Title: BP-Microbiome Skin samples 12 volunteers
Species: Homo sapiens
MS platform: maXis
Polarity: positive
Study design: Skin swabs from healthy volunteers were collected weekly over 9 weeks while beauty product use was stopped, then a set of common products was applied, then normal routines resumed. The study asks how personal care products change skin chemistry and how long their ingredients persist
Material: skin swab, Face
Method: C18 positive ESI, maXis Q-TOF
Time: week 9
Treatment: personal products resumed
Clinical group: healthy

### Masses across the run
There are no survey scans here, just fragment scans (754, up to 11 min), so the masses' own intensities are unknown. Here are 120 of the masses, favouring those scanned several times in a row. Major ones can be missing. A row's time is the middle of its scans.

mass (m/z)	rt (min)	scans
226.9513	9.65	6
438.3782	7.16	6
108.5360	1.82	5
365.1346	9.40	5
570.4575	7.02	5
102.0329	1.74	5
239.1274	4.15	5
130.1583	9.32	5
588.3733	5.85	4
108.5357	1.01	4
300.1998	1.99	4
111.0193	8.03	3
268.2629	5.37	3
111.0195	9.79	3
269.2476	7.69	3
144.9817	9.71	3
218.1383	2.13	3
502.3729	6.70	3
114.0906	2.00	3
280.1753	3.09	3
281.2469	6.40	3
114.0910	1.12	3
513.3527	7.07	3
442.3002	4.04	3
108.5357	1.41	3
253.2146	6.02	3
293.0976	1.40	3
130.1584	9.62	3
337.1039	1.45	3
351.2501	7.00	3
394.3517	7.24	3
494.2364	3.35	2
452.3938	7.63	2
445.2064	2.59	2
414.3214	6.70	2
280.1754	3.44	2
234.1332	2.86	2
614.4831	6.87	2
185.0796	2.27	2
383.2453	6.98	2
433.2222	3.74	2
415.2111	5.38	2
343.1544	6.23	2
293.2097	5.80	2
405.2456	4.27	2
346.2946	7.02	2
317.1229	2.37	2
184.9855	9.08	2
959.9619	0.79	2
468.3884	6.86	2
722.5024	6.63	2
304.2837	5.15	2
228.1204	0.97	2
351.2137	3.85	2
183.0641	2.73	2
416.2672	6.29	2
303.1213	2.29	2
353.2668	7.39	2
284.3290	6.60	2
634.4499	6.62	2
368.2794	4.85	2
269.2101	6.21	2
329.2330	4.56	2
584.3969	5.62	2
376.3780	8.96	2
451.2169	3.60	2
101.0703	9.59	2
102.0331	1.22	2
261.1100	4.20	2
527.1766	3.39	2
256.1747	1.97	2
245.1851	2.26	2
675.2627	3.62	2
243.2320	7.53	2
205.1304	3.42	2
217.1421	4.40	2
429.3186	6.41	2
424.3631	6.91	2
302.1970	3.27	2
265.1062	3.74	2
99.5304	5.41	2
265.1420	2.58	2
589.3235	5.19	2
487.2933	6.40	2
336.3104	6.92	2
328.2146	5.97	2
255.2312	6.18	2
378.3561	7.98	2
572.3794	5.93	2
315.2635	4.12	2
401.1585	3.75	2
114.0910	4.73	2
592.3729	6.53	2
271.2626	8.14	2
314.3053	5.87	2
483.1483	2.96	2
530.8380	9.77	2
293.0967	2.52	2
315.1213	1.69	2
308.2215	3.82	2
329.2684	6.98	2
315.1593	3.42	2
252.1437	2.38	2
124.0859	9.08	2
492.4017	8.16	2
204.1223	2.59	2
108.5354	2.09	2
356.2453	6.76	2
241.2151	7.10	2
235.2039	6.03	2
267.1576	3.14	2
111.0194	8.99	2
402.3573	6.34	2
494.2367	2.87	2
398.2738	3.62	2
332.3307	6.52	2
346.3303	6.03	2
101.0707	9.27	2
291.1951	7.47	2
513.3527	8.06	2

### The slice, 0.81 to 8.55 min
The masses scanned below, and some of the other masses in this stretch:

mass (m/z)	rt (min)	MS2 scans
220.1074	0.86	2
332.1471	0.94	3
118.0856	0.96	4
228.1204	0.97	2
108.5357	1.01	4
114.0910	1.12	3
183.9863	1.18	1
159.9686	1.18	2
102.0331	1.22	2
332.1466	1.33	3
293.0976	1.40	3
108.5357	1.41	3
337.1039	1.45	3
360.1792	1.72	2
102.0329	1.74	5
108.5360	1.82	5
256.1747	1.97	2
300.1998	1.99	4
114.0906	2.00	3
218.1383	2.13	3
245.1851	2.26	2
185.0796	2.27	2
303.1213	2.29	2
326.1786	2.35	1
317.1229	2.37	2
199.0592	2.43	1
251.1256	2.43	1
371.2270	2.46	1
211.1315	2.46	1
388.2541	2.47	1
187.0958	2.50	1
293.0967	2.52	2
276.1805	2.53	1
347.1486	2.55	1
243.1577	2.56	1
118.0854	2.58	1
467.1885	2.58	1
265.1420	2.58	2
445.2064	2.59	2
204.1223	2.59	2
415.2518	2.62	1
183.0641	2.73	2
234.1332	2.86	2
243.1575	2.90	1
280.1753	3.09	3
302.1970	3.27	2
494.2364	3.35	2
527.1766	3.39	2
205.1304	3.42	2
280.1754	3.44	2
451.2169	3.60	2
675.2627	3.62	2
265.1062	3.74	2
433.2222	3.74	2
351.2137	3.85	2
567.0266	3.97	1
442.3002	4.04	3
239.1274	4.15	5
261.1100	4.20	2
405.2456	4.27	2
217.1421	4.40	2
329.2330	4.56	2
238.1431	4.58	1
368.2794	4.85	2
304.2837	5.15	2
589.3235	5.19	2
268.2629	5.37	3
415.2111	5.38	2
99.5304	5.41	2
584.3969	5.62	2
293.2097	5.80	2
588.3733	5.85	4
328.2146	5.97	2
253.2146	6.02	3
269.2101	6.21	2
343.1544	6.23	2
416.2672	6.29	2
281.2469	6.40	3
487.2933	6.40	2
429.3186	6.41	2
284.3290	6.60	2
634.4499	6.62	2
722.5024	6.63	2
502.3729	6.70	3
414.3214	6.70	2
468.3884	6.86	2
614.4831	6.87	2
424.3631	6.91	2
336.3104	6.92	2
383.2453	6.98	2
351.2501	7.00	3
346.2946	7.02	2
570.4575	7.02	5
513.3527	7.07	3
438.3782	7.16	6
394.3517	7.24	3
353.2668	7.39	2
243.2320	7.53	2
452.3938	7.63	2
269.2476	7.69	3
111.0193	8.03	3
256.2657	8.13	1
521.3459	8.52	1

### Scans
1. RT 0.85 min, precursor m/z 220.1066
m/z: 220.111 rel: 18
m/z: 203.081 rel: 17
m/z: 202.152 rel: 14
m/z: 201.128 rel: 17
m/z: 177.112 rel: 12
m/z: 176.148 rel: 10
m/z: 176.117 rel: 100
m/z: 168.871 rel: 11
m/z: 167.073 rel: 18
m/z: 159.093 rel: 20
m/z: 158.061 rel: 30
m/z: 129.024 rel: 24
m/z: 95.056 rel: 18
Precursor loses NH3 to 203.081, CO2 to 176.117. Formula candidates: C11H14N3O2+, score 0.71. Top candidate: [M+H]+ of C11H13N3O2. Under C11H14N3O2+: assigned ions: 203.081 C11H11N2O2+, 176.117 C10H14N3+, 159.093 C10H11N2+, 158.061 C10H8NO+. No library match.

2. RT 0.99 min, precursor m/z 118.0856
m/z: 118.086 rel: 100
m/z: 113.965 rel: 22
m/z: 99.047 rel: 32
Best ion formula, uncertain: C5H12NO2+. A better scan would help confirm this.

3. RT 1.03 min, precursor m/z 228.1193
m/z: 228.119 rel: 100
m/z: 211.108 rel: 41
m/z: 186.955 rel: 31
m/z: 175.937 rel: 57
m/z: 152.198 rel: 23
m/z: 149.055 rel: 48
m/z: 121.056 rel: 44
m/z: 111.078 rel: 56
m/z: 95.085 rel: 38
Ion formula C9H19NNaO4+; adduct and structure open. Another ion of the same compound would help confirm this.

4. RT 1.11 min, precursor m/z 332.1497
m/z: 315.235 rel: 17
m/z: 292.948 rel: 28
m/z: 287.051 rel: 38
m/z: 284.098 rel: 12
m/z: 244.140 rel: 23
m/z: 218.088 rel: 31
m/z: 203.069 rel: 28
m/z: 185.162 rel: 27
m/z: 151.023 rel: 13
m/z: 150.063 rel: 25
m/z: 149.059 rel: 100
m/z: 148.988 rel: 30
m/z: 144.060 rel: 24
Best ion formula, uncertain: C18H22NO5+. Much of the strong signal is not assigned to this ion.

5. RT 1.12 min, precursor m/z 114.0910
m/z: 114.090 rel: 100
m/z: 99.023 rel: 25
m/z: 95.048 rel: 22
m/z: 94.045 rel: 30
Best ion formula, uncertain: C6H12NO+.

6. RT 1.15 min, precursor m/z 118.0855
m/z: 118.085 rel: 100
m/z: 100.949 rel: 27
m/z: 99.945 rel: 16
Best ion formula, uncertain: C5H12NO2+. A better scan would help confirm this.

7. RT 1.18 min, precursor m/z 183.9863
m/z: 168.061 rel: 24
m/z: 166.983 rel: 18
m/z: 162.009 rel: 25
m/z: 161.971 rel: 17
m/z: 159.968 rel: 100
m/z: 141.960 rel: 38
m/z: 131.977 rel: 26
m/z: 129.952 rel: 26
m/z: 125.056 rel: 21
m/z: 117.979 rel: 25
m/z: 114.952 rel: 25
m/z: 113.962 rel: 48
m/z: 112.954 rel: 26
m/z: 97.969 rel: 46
Reads as inorganic or metal-containing ion. (p = 0.80)

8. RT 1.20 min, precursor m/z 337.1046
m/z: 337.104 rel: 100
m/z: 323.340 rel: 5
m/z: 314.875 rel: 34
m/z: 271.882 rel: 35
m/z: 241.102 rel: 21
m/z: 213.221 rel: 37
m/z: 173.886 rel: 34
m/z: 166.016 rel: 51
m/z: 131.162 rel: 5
Best ion formula, uncertain: C18H18NaO5+. Another ion of the same compound would help confirm this. Much of the strong signal is not assigned to this ion.

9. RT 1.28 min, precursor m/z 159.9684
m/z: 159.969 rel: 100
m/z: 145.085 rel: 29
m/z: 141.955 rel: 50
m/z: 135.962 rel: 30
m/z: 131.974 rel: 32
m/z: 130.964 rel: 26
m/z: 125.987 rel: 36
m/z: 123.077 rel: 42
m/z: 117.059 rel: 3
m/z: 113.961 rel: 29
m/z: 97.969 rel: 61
Best ion formula, uncertain: C4H2NO4S+. A better scan would help confirm this.

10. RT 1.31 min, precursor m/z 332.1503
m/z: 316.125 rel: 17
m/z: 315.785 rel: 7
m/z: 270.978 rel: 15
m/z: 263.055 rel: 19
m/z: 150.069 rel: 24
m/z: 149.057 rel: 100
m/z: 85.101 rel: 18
Ion formula C18H22NO5+; adduct and structure open. A better scan would help confirm this. Much of the strong signal is not assigned to this ion.

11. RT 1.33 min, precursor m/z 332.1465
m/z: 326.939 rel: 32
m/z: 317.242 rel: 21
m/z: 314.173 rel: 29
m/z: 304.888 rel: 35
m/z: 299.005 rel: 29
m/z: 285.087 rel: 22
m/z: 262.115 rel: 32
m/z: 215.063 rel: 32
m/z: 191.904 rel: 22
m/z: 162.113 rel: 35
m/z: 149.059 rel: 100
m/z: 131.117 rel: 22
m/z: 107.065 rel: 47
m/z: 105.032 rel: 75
Best ion formula, uncertain: C18H22NO5+. A better scan would help confirm this. Much of the strong signal is not assigned to this ion.

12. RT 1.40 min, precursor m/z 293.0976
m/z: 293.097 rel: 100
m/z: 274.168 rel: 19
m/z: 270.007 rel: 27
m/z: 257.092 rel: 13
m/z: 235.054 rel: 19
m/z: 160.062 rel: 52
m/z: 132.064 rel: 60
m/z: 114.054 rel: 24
[M+H]+ of C10H16N2O8; best candidate, uncertain: EDTA, O=C(O)CN(CCN(CC(=O)O)CC(=O)O)CC(=O)O. (p = 0.69).
Possible structures for C10H16N2O8 [M+H]+ (probability):
EDTA, O=C(O)CN(CCN(CC(=O)O)CC(=O)O)CC(=O)O: 69%
other: 31%
Peaks:
114.054 C5H8NO2+
132.064 C5H10NO3+
235.054 C7H11N2O7+ loss of C3H6O
293.097 precursor

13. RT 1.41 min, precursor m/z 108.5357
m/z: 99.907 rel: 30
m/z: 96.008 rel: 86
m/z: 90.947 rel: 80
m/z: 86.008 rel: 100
Reads as inorganic or metal-containing ion. A better scan would help confirm this. (p = 0.78)

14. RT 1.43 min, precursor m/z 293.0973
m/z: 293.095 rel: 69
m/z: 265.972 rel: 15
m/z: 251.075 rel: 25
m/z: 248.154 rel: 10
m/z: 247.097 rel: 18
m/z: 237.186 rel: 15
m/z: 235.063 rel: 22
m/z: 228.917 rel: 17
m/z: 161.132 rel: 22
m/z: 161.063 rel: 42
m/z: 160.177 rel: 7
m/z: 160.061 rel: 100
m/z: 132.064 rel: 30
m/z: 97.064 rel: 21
Likely EDTA, O=C(O)CN(CCN(CC(=O)O)CC(=O)O)CC(=O)O (C10H16N2O8, [M+H]+). (p = 0.84).
Possible structures for C10H16N2O8 [M+H]+ (probability):
EDTA, O=C(O)CN(CCN(CC(=O)O)CC(=O)O)CC(=O)O: 84%
EDDS, O=C(O)CC(NCCNC(CC(=O)O)C(=O)O)C(=O)O: 4%
other: 12%
Peaks:
97.064 C6H9O+
132.064 C5H10NO3+
160.061 C6H10NO4+ (piece *CCN(CC(=O)O)CC(=O)O)
251.075 C9H15O8+ loss of CH2N2
293.095 precursor

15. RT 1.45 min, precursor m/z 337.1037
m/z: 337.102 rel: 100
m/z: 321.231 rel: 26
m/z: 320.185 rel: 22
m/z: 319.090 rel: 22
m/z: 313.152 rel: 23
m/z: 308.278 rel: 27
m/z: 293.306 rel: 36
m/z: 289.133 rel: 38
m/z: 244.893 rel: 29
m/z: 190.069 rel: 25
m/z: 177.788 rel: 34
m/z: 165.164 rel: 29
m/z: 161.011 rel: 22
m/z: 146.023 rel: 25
Best ion formula, uncertain: C18H18NaO5+. Another ion of the same compound would help confirm this. Much of the strong signal is not assigned to this ion.

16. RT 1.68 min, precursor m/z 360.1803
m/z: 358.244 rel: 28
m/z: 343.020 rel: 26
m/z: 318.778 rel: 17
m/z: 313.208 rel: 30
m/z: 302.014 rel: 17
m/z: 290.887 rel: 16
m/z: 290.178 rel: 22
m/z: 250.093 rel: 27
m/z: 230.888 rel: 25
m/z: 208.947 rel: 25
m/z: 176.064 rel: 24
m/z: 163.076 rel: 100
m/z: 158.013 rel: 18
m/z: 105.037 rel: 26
Best ion formula, uncertain: C20H26NO5+. A better scan would help confirm this. Much of the strong signal is not assigned to this ion.

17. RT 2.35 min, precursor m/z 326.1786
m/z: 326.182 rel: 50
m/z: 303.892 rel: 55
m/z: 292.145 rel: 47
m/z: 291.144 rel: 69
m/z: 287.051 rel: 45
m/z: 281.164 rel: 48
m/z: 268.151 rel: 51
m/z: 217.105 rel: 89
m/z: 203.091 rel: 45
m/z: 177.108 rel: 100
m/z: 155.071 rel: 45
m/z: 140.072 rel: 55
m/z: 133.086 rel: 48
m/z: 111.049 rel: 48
Small ions: 140.072 C7H10NO2+. No confident formula. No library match.

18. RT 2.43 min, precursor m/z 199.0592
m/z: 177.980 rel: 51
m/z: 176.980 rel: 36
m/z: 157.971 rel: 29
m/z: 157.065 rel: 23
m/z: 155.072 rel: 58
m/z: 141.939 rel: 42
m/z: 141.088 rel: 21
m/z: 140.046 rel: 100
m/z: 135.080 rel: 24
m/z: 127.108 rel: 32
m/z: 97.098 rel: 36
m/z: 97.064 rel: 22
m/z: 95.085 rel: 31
Tentatively Syringic acid, COc1cc(C(=O)O)cc(OC)c1O or a related isomer (C9H10O5, [M+H]+).

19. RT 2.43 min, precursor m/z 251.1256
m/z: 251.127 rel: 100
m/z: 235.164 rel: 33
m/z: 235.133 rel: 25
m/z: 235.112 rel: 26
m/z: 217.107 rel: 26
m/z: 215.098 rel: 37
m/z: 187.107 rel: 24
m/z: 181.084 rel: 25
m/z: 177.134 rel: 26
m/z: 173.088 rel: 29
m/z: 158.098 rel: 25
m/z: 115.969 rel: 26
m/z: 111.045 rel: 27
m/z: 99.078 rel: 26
Best ion formula, uncertain: C12H20NaO4+. A better scan would help confirm this. Much of the strong signal is not assigned to this ion.

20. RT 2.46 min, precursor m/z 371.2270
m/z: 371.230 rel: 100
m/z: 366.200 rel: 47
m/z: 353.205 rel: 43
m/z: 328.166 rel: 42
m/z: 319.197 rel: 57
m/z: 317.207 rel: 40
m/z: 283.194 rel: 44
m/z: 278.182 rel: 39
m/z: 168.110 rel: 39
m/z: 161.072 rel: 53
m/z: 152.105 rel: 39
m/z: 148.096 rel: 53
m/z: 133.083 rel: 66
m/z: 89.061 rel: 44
Ion formula C16H35O9+; adduct and structure open. A better scan would help confirm this. Much of the strong signal is not assigned to this ion.

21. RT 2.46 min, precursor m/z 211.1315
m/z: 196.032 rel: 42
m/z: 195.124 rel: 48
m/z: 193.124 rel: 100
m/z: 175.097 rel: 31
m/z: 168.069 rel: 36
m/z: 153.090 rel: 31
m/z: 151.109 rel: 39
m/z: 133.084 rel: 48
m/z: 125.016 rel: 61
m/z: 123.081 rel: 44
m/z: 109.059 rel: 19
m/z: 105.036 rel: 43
Best ion formula, uncertain: C12H19O3+. A better scan would help confirm this. Much of the strong signal is not assigned to this ion.

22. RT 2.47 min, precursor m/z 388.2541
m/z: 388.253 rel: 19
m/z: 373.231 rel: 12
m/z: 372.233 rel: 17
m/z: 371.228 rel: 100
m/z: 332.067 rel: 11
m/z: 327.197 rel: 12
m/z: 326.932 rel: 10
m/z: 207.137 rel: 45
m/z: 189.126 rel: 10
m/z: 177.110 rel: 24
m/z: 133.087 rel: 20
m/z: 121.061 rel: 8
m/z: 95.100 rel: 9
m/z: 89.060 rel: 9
Likely Octaethylene glycol, OCCOCCOCCOCCOCCOCCOCCOCCO (C16H34O9, [M+NH4]+). (p = 0.77).
Possible structures for C16H34O9 [M+NH4]+ (probability):
Octaethylene glycol, OCCOCCOCCOCCOCCOCCOCCOCCO: 77%
other: 23%
Peaks:
89.060 C4H9O2+ (piece *CCOCCO)
189.126 C13H17O+
207.137 C13H19O2+
371.228 C16H35O9+ loss of NH3
388.253 precursor

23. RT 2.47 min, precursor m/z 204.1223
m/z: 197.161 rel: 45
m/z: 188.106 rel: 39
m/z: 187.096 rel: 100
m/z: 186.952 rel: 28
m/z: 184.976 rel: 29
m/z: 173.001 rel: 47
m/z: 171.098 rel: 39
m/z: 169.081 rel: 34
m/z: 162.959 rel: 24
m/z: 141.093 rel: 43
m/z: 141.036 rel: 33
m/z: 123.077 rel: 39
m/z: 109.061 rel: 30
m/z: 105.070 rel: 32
Best ion formula, uncertain: C9H18NO4+. Much of the strong signal is not assigned to this ion.

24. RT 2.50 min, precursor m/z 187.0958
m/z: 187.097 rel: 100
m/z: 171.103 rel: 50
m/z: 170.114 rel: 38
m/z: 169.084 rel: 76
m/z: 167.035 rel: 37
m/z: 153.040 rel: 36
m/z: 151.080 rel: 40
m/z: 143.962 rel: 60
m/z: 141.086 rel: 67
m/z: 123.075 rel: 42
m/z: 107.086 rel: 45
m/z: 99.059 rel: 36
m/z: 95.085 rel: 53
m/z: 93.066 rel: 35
Best ion formula, uncertain: C9H15O4+. Much of the strong signal is not assigned to this ion.

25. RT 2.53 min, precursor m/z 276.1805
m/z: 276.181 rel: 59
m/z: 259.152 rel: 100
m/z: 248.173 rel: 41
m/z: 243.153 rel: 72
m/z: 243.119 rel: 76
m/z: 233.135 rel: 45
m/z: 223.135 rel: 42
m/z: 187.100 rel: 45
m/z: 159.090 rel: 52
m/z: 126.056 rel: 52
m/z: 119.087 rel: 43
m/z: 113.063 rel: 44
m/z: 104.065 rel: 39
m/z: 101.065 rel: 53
Best ion formula, uncertain: C13H26NO5+. This spectrum alone may not be enough to confirm it. Much of the strong signal is not assigned to this ion.

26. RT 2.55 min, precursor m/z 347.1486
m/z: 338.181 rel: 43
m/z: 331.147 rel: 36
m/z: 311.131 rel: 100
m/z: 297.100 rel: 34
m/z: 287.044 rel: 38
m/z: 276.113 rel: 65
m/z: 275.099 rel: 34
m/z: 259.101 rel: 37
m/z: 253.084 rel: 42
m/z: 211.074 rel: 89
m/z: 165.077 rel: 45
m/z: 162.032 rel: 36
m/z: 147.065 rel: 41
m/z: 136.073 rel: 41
Best ion formula, uncertain: C19H23O6+. Much of the strong signal is not assigned to this ion.

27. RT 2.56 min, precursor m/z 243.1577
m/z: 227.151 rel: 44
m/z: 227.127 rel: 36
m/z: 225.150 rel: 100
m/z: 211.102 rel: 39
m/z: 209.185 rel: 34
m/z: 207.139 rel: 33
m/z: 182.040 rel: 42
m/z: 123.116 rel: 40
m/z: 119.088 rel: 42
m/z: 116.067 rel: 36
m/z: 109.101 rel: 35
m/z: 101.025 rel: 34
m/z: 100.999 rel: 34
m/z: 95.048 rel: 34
Best ion formula, uncertain: C13H23O4+. This spectrum alone may not be enough to confirm it. Much of the strong signal is not assigned to this ion.

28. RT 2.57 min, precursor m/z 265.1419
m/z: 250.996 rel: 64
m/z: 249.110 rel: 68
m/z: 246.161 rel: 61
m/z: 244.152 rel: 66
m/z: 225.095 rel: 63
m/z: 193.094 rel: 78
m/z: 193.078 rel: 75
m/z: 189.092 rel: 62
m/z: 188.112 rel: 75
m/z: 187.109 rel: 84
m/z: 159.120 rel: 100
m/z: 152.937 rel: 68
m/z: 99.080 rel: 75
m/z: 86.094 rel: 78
No confident formula. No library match.

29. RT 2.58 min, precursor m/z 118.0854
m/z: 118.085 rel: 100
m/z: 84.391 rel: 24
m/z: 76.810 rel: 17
Ion formula C5H12NO2+; adduct and structure open. A better scan would help confirm this.

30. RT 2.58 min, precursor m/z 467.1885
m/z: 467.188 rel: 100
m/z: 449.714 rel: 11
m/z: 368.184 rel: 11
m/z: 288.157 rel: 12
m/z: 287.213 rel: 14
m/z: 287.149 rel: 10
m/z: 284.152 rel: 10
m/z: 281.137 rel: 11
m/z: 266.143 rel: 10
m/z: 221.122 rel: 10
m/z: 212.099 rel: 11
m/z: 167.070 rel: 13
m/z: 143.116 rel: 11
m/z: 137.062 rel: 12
Ion formula C21H32NaO10+; adduct and structure open. Another ion of the same compound would help confirm this.

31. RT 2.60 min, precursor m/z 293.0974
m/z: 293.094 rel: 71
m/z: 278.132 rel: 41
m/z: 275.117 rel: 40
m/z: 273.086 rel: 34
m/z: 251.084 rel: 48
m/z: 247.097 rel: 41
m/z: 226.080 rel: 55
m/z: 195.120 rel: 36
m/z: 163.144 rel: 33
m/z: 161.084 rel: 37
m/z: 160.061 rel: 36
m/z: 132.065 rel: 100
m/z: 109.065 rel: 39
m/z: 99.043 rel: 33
Precursor loses H3PO4 to 195.120. Small ions: 132.065 C5H10NO3+. No confident formula. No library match.

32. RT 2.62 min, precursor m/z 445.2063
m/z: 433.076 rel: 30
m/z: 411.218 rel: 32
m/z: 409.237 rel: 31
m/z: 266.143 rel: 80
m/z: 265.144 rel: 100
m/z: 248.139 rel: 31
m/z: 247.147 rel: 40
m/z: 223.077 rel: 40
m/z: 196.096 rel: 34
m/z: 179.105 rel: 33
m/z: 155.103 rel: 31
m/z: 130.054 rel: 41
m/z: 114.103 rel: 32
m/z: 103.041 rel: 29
Best ion formula, uncertain: C21H33O10+. A better scan would help confirm this. Much of the strong signal is not assigned to this ion.

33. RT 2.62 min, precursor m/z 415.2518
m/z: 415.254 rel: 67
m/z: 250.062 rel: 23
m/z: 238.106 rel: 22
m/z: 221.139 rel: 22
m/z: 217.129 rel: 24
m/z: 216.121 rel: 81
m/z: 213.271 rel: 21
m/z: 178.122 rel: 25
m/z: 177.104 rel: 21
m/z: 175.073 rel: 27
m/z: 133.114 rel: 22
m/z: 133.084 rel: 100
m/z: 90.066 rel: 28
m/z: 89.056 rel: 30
Best ion formula, uncertain: C18H39O10+. A better scan would help confirm this. Much of the strong signal is not assigned to this ion.

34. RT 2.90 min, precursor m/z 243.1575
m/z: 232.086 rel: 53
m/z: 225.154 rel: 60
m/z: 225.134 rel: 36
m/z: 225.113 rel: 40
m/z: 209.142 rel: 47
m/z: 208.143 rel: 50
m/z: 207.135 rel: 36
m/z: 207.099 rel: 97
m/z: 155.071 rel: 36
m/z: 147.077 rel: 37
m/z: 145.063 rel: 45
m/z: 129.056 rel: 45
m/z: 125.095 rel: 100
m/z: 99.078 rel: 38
Precursor loses 2 H2O to 207.135. No confident formula. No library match.

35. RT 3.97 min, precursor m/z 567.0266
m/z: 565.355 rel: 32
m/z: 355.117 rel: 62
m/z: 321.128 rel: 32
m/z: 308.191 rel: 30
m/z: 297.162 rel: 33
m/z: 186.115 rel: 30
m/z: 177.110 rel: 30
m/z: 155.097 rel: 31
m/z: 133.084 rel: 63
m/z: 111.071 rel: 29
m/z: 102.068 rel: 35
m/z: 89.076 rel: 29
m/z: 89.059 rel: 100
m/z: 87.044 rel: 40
Small ions: 89.059 C4H9O2+, 87.044 C4H7O2+. Often a marker: 89.059 (polyethylene glycol unit); isomers are possible. No confident formula. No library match.

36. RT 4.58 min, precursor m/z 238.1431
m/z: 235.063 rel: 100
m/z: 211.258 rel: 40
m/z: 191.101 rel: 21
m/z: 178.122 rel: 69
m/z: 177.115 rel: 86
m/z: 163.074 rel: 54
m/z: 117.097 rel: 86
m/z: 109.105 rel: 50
Best ion formula, uncertain: C13H20NO3+. This spectrum alone may not be enough to confirm it. Much of the strong signal is not assigned to this ion.

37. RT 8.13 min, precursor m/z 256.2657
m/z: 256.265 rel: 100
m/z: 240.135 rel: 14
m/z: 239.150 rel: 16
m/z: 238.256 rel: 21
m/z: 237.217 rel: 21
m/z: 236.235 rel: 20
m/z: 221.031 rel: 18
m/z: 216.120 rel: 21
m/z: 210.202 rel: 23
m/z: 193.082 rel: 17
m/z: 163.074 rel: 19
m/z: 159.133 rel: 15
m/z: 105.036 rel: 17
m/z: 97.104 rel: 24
Best ion formula, uncertain: C16H34NO+. A better scan would help confirm this. Much of the strong signal is not assigned to this ion.

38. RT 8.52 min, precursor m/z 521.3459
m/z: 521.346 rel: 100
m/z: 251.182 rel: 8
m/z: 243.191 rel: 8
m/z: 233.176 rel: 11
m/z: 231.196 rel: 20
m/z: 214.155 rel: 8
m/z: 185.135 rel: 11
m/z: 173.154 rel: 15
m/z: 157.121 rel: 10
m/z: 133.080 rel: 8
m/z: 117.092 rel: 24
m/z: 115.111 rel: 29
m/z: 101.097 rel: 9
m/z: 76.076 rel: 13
Small ions: 117.092 C6H13O2+, 101.097 C6H13O+, 76.076 C3H10NO+. No confident formula. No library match.

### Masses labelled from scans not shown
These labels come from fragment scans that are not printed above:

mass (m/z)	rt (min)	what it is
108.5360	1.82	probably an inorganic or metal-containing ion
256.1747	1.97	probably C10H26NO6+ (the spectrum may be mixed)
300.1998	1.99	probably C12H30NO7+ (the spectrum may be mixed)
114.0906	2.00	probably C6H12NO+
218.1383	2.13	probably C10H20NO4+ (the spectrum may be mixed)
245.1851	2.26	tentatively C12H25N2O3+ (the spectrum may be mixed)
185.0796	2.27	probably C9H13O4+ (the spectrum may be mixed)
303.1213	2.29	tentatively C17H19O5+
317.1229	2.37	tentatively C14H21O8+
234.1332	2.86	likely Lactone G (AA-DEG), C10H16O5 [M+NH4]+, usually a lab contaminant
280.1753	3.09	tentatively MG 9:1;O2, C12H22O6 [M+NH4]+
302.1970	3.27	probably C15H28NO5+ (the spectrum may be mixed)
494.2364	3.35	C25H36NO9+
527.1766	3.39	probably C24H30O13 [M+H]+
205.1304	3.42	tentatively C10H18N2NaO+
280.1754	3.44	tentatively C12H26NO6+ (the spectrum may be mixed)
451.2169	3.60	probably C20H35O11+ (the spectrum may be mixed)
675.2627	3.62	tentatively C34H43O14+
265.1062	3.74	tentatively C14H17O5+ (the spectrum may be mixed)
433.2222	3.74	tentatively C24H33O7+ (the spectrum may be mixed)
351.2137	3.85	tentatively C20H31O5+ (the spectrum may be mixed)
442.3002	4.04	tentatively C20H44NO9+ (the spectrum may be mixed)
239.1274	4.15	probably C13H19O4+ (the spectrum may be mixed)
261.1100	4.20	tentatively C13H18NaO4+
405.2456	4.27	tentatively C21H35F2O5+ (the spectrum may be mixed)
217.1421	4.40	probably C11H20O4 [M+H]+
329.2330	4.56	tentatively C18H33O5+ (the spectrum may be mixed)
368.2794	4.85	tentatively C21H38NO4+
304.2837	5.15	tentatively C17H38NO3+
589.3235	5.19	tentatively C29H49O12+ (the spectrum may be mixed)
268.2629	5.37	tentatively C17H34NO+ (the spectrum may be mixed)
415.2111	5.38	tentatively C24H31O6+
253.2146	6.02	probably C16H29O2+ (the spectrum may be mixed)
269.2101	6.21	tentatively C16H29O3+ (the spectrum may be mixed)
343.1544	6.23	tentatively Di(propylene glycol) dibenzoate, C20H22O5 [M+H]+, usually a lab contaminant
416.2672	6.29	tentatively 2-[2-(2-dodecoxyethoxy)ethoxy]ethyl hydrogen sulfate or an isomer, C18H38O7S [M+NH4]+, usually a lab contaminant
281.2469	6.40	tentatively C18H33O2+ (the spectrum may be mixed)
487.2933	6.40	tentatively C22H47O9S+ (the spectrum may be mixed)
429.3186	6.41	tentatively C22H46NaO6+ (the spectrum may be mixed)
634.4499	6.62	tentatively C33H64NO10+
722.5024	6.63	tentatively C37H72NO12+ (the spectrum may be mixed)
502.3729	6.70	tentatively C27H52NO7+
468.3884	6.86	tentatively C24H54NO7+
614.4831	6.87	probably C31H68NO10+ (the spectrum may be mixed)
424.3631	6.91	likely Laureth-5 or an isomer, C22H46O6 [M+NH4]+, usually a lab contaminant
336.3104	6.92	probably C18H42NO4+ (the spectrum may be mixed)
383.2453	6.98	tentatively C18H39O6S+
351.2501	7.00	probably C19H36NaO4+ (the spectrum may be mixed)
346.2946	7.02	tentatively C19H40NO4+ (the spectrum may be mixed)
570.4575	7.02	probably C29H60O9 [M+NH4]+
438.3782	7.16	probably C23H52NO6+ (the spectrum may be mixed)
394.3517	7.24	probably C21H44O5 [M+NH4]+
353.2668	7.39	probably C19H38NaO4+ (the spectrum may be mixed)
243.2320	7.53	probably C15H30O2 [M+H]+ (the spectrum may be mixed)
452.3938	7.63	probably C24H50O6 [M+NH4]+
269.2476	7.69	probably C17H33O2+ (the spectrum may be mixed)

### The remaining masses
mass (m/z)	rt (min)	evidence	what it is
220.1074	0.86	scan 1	unlabelled
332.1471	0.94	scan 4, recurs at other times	tentatively C18H22NO5+ (the spectrum may be mixed) (perhaps background, or a peak's tail)
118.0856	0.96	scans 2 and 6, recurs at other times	tentatively C5H12NO2+ (perhaps background, or a peak's tail)
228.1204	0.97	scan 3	probably C9H19NNaO4+
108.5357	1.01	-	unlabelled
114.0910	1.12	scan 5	tentatively C6H12NO+
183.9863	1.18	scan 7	probably an inorganic or metal-containing ion
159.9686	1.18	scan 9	tentatively C4H2NO4S+
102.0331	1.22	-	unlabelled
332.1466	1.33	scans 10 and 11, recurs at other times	probably C18H22NO5+ (the spectrum may be mixed) (perhaps background, or a peak's tail)
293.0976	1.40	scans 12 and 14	likely EDTA, C10H16N2O8 [M+H]+, usually a lab contaminant
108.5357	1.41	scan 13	probably an inorganic or metal-containing ion
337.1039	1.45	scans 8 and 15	tentatively C18H18NaO5+ (the spectrum may be mixed)
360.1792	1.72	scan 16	tentatively C20H26NO5+ (the spectrum may be mixed)
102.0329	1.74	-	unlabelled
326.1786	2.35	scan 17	unlabelled
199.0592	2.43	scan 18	tentatively Syringic acid or an isomer, C9H10O5 [M+H]+
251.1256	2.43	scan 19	tentatively C12H20NaO4+ (the spectrum may be mixed)
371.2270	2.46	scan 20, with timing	probably [M+H]+ of the molecule that gives 388.2541 (likely Octaethylene glycol), usually a lab contaminant
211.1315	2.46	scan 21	tentatively C12H19O3+ (the spectrum may be mixed)
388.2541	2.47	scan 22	likely Octaethylene glycol, C16H34O9 [M+NH4]+, usually a lab contaminant
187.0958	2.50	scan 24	tentatively C9H15O4+ (the spectrum may be mixed)
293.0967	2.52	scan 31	unlabelled
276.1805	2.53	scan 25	tentatively C13H26NO5+ (the spectrum may be mixed)
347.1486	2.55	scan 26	tentatively C19H23O6+ (the spectrum may be mixed)
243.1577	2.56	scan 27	tentatively C13H23O4+ (the spectrum may be mixed)
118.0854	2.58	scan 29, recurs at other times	probably C5H12NO2+ (perhaps background, or a peak's tail)
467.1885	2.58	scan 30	probably C21H32NaO10+
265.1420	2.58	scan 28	unlabelled
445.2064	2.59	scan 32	tentatively C21H33O10+ (the spectrum may be mixed)
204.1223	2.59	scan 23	tentatively C9H18NO4+ (the spectrum may be mixed)
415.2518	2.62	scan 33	tentatively C18H39O10+ (the spectrum may be mixed)
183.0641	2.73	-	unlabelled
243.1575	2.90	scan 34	unlabelled
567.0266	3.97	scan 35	unlabelled
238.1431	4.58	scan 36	tentatively C13H20NO3+ (the spectrum may be mixed)
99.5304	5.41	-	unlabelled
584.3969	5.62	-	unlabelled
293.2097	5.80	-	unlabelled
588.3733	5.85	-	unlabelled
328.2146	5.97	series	likely a PEG-type polymer or detergent, one of a series with steps of C2H4O
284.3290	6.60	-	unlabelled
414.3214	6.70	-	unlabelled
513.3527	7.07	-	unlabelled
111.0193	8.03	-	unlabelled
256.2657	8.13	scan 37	tentatively C16H34NO+ (the spectrum may be mixed)
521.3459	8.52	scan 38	unlabelled

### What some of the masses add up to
- At 2.47 min, 2 masses probably come from one molecule, likely Octaethylene glycol (C16H34O9), usually a lab contaminant: 388.2541 [M+NH4]+ and 371.2270 [M+H]+.